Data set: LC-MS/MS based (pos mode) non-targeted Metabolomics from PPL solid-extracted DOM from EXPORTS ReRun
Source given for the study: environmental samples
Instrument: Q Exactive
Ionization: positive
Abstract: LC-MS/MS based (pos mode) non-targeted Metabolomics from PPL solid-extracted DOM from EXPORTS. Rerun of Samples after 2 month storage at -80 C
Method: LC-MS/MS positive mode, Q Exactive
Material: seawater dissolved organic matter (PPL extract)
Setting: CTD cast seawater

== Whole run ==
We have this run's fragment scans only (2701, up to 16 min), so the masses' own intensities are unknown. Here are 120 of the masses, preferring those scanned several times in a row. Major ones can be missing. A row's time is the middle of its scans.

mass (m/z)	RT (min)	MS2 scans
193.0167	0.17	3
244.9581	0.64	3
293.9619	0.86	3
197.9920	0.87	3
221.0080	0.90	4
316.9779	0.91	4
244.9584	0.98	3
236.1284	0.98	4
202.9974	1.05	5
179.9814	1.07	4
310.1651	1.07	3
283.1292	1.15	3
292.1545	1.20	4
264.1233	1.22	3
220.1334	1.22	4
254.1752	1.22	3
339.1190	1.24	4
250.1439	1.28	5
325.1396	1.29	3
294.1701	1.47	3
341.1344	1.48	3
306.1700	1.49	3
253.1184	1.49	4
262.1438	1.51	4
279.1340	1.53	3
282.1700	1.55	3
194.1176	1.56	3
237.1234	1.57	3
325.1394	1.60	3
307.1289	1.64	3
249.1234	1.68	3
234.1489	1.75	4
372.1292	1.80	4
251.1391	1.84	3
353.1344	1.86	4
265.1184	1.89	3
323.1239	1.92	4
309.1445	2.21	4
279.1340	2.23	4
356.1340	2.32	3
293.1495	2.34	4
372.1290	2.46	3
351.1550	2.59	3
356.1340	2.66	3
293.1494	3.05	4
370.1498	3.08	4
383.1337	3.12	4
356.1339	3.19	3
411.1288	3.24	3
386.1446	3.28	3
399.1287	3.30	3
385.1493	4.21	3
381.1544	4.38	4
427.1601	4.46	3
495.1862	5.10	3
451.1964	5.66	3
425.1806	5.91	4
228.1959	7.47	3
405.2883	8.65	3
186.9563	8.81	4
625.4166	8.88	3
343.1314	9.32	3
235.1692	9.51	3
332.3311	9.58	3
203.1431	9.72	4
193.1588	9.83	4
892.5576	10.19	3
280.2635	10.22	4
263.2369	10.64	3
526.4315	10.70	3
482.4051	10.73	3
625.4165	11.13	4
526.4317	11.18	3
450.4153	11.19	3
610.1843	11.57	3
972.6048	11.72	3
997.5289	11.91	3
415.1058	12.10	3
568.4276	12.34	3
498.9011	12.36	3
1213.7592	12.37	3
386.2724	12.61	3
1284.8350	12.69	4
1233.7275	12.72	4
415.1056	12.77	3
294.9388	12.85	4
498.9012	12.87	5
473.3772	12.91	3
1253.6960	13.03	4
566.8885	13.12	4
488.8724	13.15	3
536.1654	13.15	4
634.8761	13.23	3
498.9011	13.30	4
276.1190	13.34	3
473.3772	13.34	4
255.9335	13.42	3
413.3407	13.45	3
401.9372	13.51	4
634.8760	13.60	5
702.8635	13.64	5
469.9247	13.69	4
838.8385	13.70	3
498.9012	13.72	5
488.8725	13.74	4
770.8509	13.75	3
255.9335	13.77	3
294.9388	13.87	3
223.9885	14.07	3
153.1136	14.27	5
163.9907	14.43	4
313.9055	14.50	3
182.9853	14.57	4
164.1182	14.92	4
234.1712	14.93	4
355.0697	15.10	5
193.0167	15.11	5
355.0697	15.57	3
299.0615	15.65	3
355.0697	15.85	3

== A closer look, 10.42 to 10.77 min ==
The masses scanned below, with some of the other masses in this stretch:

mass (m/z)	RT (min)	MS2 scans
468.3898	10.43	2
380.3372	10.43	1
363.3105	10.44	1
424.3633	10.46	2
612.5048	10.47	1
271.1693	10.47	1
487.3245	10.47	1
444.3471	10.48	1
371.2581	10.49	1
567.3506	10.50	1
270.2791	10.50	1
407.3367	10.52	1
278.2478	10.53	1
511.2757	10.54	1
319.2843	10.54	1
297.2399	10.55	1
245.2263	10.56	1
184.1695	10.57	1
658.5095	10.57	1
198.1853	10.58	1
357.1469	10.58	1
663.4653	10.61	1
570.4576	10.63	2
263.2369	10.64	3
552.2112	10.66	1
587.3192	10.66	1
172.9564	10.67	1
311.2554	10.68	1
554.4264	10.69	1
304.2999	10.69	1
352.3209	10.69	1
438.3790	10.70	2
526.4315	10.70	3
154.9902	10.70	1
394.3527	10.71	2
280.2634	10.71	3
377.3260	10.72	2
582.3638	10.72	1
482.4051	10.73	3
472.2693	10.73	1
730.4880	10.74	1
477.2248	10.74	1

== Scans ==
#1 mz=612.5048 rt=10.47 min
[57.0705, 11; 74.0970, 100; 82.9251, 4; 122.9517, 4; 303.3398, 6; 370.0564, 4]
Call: Small ions: 74.0970 C4H12N+, 57.0705 C4H9+.

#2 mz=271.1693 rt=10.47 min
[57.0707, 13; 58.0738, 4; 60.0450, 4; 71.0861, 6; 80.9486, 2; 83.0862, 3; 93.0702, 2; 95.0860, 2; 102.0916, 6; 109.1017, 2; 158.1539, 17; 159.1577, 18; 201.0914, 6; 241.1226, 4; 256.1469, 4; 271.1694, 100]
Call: Ion formula probably C18H23O2+. This ion alone may not settle the call.

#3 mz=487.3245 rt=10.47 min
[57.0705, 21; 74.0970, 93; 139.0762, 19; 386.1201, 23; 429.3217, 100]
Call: Ion C24H48NaO8+, likely [M+Na]+ of C24H48O8; structure open. This scan alone may not settle the call.
Chance of each structure for C24H48O8 [M+Na]+: 3,6,9,12,15,18-Hexaoxatriacontanoic acid, CCCCCCCCCCCCOCCOCCOCCOCCOCCOCC(=O)O: 0.23; other: 0.77
Peak assignments: 57.0705 = C4H9+; 139.0762 = C8H11O2+; 429.3217 = C24H45O6+

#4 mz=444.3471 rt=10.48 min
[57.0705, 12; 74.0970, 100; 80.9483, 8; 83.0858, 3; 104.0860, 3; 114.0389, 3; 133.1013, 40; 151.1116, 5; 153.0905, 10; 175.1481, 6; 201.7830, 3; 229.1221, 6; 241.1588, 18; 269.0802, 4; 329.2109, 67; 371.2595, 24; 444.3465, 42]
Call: Ion C28H46NO3+, likely [M+H]+ of C28H45NO3; structure open.
Chance of each structure for C28H45NO3 [M+H]+: CC(C)CNC(=O)CCC(C)C1CCC2C3C(=O)CC4CC(=O)CCC4(C)C3CCC12C (in silico): 0.15; CC1CC2NC(=O)C=CC2(C)C2CCC3(C)C(C(C)CCC(=O)OC(C)(C)C)CCC3C12: 0.03; other: 0.82
Peak assignments: 57.0705 = C4H9+; 74.0970 = C4H12N+; 133.1013 = C10H13+; 151.1116 = C10H15O+; 153.0905 = C9H13O2+; 175.1481 = C13H19+; 229.1221 = C15H17O2+; 241.1588 = C17H21O+; 371.2595 = C24H35O3+ loss of C4H11N; 444.3465 = precursor

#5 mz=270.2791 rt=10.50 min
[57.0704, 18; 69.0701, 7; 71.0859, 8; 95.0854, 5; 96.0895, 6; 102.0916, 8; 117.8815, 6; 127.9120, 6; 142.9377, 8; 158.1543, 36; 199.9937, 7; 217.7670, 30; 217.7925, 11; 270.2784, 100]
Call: Ion formula probably C17H36NO+.
Chance of each structure for C17H35NO [M+H]+: Capsi-amide, CC(=O)NCCCCCCCCCCCCC(C)C: 0.10; N-Methyl hexadecanamide, CCCCCCCCCCCCCCCC(=O)NC: 0.08; N-dodecylpentanamide, CCCCCCCCCCCCNC(=O)CCCC: 0.08; other: 0.74
Peak assignments: 57.0704 = C4H9+; 69.0701 = C5H9+; 71.0859 = C5H11+ loss of C12H25NO; 95.0854 = C7H11+; 102.0916 = C5H12NO+ loss of C12H24; 158.1543 = C9H20NO+ loss of C8H16; 270.2784 = precursor

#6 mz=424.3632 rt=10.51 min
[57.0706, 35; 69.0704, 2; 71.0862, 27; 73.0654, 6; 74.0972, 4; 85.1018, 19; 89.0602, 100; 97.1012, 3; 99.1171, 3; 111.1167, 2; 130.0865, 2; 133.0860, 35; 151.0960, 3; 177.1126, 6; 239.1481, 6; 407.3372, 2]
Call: [M+NH4]+ of C22H46O6; a weak lead is Laureth-5, CCCCCCCCCCCCOCCOCCOCCOCCOCCO or something close to it. Likely class: Organooxygen compounds.
Peak assignments: 57.0706 = C4H9+; 71.0862 = C5H11+; 73.0654 = C4H9O+; 85.1018 = C6H13+

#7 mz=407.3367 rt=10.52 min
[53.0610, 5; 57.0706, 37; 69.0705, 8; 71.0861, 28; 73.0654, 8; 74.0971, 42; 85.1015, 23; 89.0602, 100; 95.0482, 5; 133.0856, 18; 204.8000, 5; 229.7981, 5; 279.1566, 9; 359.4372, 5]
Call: Elutes with scan 6, and the two masses fit one molecule, C22H46O6, as [M+NH4]+ there and [M+H]+ here. [M+H]+ of C22H46O6; probably Laureth-5, CCCCCCCCCCCCOCCOCCOCCOCCOCCO or a near isomer. Likely class: Organooxygen compounds.
Peak assignments: 57.0706 = C4H9+; 69.0705 = C5H9+; 71.0861 = C5H11+; 73.0654 = C4H9O+; 85.1015 = C6H13+

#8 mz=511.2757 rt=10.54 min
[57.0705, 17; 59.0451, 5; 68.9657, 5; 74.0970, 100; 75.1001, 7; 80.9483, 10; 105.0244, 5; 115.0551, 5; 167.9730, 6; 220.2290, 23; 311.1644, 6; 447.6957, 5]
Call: Small ions: 74.0970 C4H12N+, 57.0705 C4H9+.

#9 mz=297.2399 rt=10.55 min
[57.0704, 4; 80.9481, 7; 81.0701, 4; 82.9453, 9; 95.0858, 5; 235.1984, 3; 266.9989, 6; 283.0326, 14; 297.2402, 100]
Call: Likely siloxane background ion. This scan alone may not settle the call.

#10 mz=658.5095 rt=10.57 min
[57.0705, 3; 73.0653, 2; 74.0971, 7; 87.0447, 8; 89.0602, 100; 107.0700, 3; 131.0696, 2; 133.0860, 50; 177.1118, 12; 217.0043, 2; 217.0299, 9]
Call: Ion C33H72NO11+, likely [M+NH4]+ of C33H68O11; structure open. Likely class: Organooxygen compounds.
Chance of each structure for C33H68O11 [M+NH4]+: C13-Alcohol-10-ethoxylate, CCCCCCCCCCCCCOCCOCCOCCOCCOCCOCCOCCOCCOCCOCCO: 0.23; CCCCCCCCCCCC(C)OCCOCCOCCOCCOCCOCCOCCOCCOCCOCCO: 0.20; CC(C)CCCCCCCCCCOCCOCCOCCOCCOCCOCCOCCOCCOCCOCCO: 0.05; other: 0.52
Peak assignments: 87.0447 = C4H7O2+; 89.0602 = C4H9O2+; 133.0860 = C6H13O3+; 177.1118 = C8H17O4+

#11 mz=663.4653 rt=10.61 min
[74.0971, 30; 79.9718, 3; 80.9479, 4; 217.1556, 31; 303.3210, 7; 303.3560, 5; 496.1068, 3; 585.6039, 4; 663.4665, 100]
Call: Comes out with scan 10, and the two masses fit one molecule, C33H68O11, as [M+NH4]+ there and [M+Na]+ here. The ion is then C33H68NaO11+.

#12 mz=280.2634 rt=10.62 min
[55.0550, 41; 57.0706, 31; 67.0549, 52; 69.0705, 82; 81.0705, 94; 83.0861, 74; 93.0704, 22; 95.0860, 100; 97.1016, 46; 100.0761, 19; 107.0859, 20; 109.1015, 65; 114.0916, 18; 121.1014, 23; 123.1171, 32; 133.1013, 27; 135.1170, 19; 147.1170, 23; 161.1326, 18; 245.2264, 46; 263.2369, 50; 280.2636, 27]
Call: A weak lead: FA 18:2 amide, C18H33NO, [M+H]+.
Peak assignments: 55.0550 = C4H7+; 57.0706 = C4H9+; 67.0549 = C5H7+; 69.0705 = C5H9+; 81.0705 = C6H9+ loss of C12H25NO; 83.0861 = C6H11+ loss of C12H23NO; 93.0704 = C7H9+ loss of C11H25NO; 95.0860 = C7H11+ loss of C11H23NO; 97.1016 = C7H13+ loss of C11H21NO; 100.0761 = C5H10NO+ loss of C13H24; 107.0859 = C8H11+ loss of C10H23NO; 109.1015 = C8H13+ loss of C10H21NO; 114.0916 = C6H12NO+ loss of C12H22; 121.1014 = C9H13+ loss of C9H21NO; 123.1171 = C9H15+ loss of C9H19NO; 133.1013 = C10H13+; 135.1170 = C10H15+ loss of C8H19NO; 147.1170 = C11H15+; 245.2264 = C18H29+ loss of H2O + NH3; 263.2369 = C18H31O+ loss of NH3; 280.2636 = precursor

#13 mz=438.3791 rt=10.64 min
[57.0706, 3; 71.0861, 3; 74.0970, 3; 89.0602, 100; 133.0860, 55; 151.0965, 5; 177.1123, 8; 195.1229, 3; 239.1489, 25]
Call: Ion C23H52NO6+, likely [M+NH4]+ of C23H48O6; structure open.
Chance of each structure for C23H48O6 [M+NH4]+: 2-[2-[2-[2-(2-tridecoxyethoxy)ethoxy]ethoxy]ethoxy]ethanol, CCCCCCCCCCCCCOCCOCCOCCOCCOCCO: 0.20; CCCCCCCCCCCC(C)OCCOCCOCCOCCOCCO (in silico): 0.11; other: 0.69
Peak assignments: 151.0965 = C6H15O4+; 239.1489 = C10H23O6+ loss of C13H29N

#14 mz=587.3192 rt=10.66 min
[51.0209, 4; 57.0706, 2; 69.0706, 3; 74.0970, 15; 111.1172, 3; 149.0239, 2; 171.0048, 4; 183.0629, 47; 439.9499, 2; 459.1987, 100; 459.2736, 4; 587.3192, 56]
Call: Small ions: 74.0970 C4H12N+.

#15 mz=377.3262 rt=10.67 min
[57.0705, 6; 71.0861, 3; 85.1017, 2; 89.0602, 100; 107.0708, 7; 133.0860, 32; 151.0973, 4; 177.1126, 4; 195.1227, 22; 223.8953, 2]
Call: [M+H]+ of C21H44O5; a weak lead is 2-[2-[2-(2-tridecoxyethoxy)ethoxy]ethoxy]ethanol, CCCCCCCCCCCCCOCCOCCOCCOCCO or something close to it. Likely class: Organooxygen compounds.
Peak assignments: 57.0705 = C4H9+; 107.0708 = C4H11O3+; 151.0973 = C6H15O4+; 195.1227 = C8H19O5+ loss of C13H26

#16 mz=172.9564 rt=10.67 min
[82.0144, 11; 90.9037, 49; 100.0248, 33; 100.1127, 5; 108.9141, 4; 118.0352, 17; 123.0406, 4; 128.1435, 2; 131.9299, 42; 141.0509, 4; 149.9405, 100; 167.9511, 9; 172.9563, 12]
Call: Likely inorganic or metal-containing ion.

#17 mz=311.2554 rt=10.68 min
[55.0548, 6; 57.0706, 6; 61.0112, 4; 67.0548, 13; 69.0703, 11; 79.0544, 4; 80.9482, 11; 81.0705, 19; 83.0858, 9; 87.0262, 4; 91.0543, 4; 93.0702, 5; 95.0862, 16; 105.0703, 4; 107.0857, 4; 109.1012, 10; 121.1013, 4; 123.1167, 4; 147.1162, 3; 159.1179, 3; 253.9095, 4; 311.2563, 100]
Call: Small ions: 109.1012 C8H13+, 107.0857 C8H11+, 105.0703 C8H9+, 95.0862 C7H11+, 93.0702 C7H9+, 91.0543 C7H7+, 83.0858 C6H11+, 81.0705 C6H9+, 79.0544 C6H7+, 69.0703 C5H9+, 67.0548 C5H7+, 55.0548 C4H7+. Often a marker: 91.0543 (benzyl or tropylium); isomers are possible.

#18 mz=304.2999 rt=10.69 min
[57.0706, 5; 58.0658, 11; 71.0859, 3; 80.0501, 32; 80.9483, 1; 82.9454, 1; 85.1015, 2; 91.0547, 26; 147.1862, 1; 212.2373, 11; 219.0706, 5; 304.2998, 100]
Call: [M]+ of C21H38N; probably Benzododecinium, CCCCCCCCCCCC[N+](C)(C)Cc1ccccc1 or a near isomer.
Peak assignments: 57.0706 = C4H9+; 58.0658 = C3H8N+; 71.0859 = C5H11+; 80.0501 = C5H6N+; 85.1015 = C6H13+; 91.0547 = C7H7+; 212.2373 = C14H30N+ loss of C7H8; 304.2998 = precursor

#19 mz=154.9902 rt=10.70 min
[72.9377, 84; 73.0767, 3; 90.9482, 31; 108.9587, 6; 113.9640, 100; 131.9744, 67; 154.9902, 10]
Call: Likely inorganic or metal-containing ion.

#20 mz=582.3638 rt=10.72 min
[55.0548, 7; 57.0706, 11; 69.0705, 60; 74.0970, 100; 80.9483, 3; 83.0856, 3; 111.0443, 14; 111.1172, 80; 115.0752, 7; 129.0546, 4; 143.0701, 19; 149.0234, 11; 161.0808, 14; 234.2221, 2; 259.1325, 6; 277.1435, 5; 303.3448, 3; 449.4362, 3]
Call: Ranked ion formulas (unconfirmed): C31H52NO9+ 0.74. Assuming C31H52NO9+: peaks explained: 277.1435 C16H21O4+, 161.0808 C7H13O4+, 149.0234 C8H5O3+, 143.0701 C7H11O3+, 115.0752 C6H11O2+, 111.1172 C8H15+, 111.0443 C6H7O2+, 69.0705 C5H9+, 57.0706 C4H9+, 55.0548 C4H7+.

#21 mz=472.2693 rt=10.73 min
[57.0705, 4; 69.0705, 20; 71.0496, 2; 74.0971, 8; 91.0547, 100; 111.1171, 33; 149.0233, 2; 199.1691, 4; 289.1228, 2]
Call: [M+NH4]+ of C27H34O6; a weak lead is CC(C)C(=O)OCC(C)(C)C(OC(=O)c1ccccc1C(=O)OCc1ccccc1)C(C)C or something close to it.
Peak assignments: 57.0705 = C4H9+; 69.0705 = C5H9+; 91.0547 = C7H7+; 111.1171 = C8H15+

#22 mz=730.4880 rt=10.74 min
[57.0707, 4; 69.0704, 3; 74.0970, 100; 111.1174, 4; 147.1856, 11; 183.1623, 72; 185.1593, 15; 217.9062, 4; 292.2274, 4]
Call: Ranked ion formulas (unconfirmed): C42H68NO9+ 0.25. Small ions: 74.0970 C4H12N+.

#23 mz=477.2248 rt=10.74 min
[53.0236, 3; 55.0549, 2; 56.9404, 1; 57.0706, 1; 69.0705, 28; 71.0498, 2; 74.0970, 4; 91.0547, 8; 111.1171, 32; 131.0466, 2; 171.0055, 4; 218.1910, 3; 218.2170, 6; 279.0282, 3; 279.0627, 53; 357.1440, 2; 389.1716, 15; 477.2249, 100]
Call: Elutes with scan 21, and together they fit one molecule, C27H34O6, as [M+NH4]+ there and [M+Na]+ here. [M+Na]+ of C27H34O6; a weak lead is CC(C)C(=O)OCC(C)(C)C(OC(=O)c1ccccc1C(=O)OCc1ccccc1)C(C)C or something close to it. Likely class: Benzene and substituted derivatives.
Peak assignments: 69.0705 = C5H9+; 91.0547 = C7H7+; 111.1171 = C8H15+; 279.0282 = C14H8NaO5+ loss of C13H26O; 279.0627 = C15H12NaO4+ loss of C12H22O2; 477.2249 = precursor

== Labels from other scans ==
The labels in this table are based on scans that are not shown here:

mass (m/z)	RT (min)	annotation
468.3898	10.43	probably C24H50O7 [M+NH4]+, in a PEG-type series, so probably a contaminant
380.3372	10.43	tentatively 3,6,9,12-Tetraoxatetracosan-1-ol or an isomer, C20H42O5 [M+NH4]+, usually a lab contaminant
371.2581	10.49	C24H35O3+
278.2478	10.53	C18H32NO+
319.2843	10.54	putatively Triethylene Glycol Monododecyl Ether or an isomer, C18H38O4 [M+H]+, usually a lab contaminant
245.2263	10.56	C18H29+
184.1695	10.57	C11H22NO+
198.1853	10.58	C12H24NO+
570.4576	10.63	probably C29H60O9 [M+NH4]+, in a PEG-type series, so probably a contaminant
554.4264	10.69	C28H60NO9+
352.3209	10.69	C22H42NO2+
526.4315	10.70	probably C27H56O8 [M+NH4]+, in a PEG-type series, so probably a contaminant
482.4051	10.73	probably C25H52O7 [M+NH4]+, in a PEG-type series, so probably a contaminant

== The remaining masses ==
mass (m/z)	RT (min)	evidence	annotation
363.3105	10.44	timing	probably [M+H]+ of the molecule that gives 380.3372 (tentatively 3,6,9,12-Tetraoxatetracosan-1-ol or an isomer), usually a lab contaminant
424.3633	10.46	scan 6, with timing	probably [M+NH4]+ of the molecule that gives 407.3367 (likely Laureth-5 or an isomer), usually a lab contaminant
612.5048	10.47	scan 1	no label
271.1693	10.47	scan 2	tentatively C18H23O2+
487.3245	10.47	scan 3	probably C24H48O8 [M+Na]+
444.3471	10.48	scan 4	probably C28H45NO3 [M+H]+
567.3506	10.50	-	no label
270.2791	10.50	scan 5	tentatively C17H36NO+
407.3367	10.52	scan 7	likely Laureth-5 or an isomer, C22H46O6 [M+H]+, usually a lab contaminant
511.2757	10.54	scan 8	no label
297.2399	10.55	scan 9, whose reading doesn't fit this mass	no label
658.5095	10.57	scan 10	probably C33H68O11 [M+NH4]+
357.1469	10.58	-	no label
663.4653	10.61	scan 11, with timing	probably [M+Na]+ of the molecule that gives 658.5095 (C33H68O11)
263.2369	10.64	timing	probably [M+H-NH3]+ of the molecule that gives 280.2634 (tentatively FA 18:2 amide)
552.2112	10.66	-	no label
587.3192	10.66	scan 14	no label
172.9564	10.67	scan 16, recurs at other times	probably an inorganic or metal-containing ion (perhaps background, or a peak's tail)
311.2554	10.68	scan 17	no label
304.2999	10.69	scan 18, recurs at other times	likely Benzododecinium or an isomer, C21H38N [M]+, usually a lab contaminant (perhaps background, or a peak's tail)
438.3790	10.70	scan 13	probably C23H48O6 [M+NH4]+, in a PEG-type series, so probably a contaminant
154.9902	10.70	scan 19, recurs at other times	probably an inorganic or metal-containing ion (perhaps background, or a peak's tail)
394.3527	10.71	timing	probably [M+NH4]+ of the molecule that gives 377.3260 (C21H44O5), usually a lab contaminant
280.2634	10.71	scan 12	tentatively FA 18:2 amide, C18H33NO [M+H]+
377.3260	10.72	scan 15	tentatively 2-[2-[2-(2-tridecoxyethoxy)ethoxy]ethoxy]ethanol or an isomer, C21H44O5 [M+H]+, usually a lab contaminant
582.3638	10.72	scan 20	no label
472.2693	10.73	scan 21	tentatively CC(C)C(=O)OCC(C)(C)C(OC(=O)c1ccccc1C(=O)OCc1ccccc1)C(C)C or an isomer, C27H34O6 [M+NH4]+, usually a lab contaminant
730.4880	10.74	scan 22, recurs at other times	no label (perhaps background, or a peak's tail)
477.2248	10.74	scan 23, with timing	probably [M+Na]+ of the molecule that gives 472.2693 (C27H34O6), usually a lab contaminant

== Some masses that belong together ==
- At 10.43 min, 2 masses probably come from one molecule, tentatively 3,6,9,12-Tetraoxatetracosan-1-ol or an isomer (C20H42O5), usually a lab contaminant: 380.3372 [M+NH4]+ and 363.3105 [M+H]+.
- At 10.52 min, 2 masses probably come from one molecule, likely Laureth-5 or an isomer (C22H46O6), usually a lab contaminant: 407.3367 [M+H]+ and 424.3633 [M+NH4]+.
- At 10.57 min, 2 masses probably come from one molecule, C33H68O11: 658.5095 [M+NH4]+ and 663.4653 [M+Na]+.
- At 10.71 min, 2 masses probably come from one molecule, tentatively FA 18:2 amide (C18H33NO): 280.2634 [M+H]+ and 263.2369 [M+H-NH3]+.
- At 10.72 min, 2 masses probably come from one molecule, tentatively 2-[2-[2-(2-tridecoxyethoxy)ethoxy]ethoxy]ethanol or an isomer (C21H44O5), usually a lab contaminant: 377.3260 [M+H]+ and 394.3527 [M+NH4]+.
- At 10.73 min, 2 masses probably come from one molecule, tentatively CC(C)C(=O)OCC(C)(C)C(OC(=O)c1ccccc1C(=O)OCc1ccccc1)C(C)C or an isomer (C27H34O6), usually a lab contaminant: 472.2693 [M+NH4]+ and 477.2248 [M+Na]+.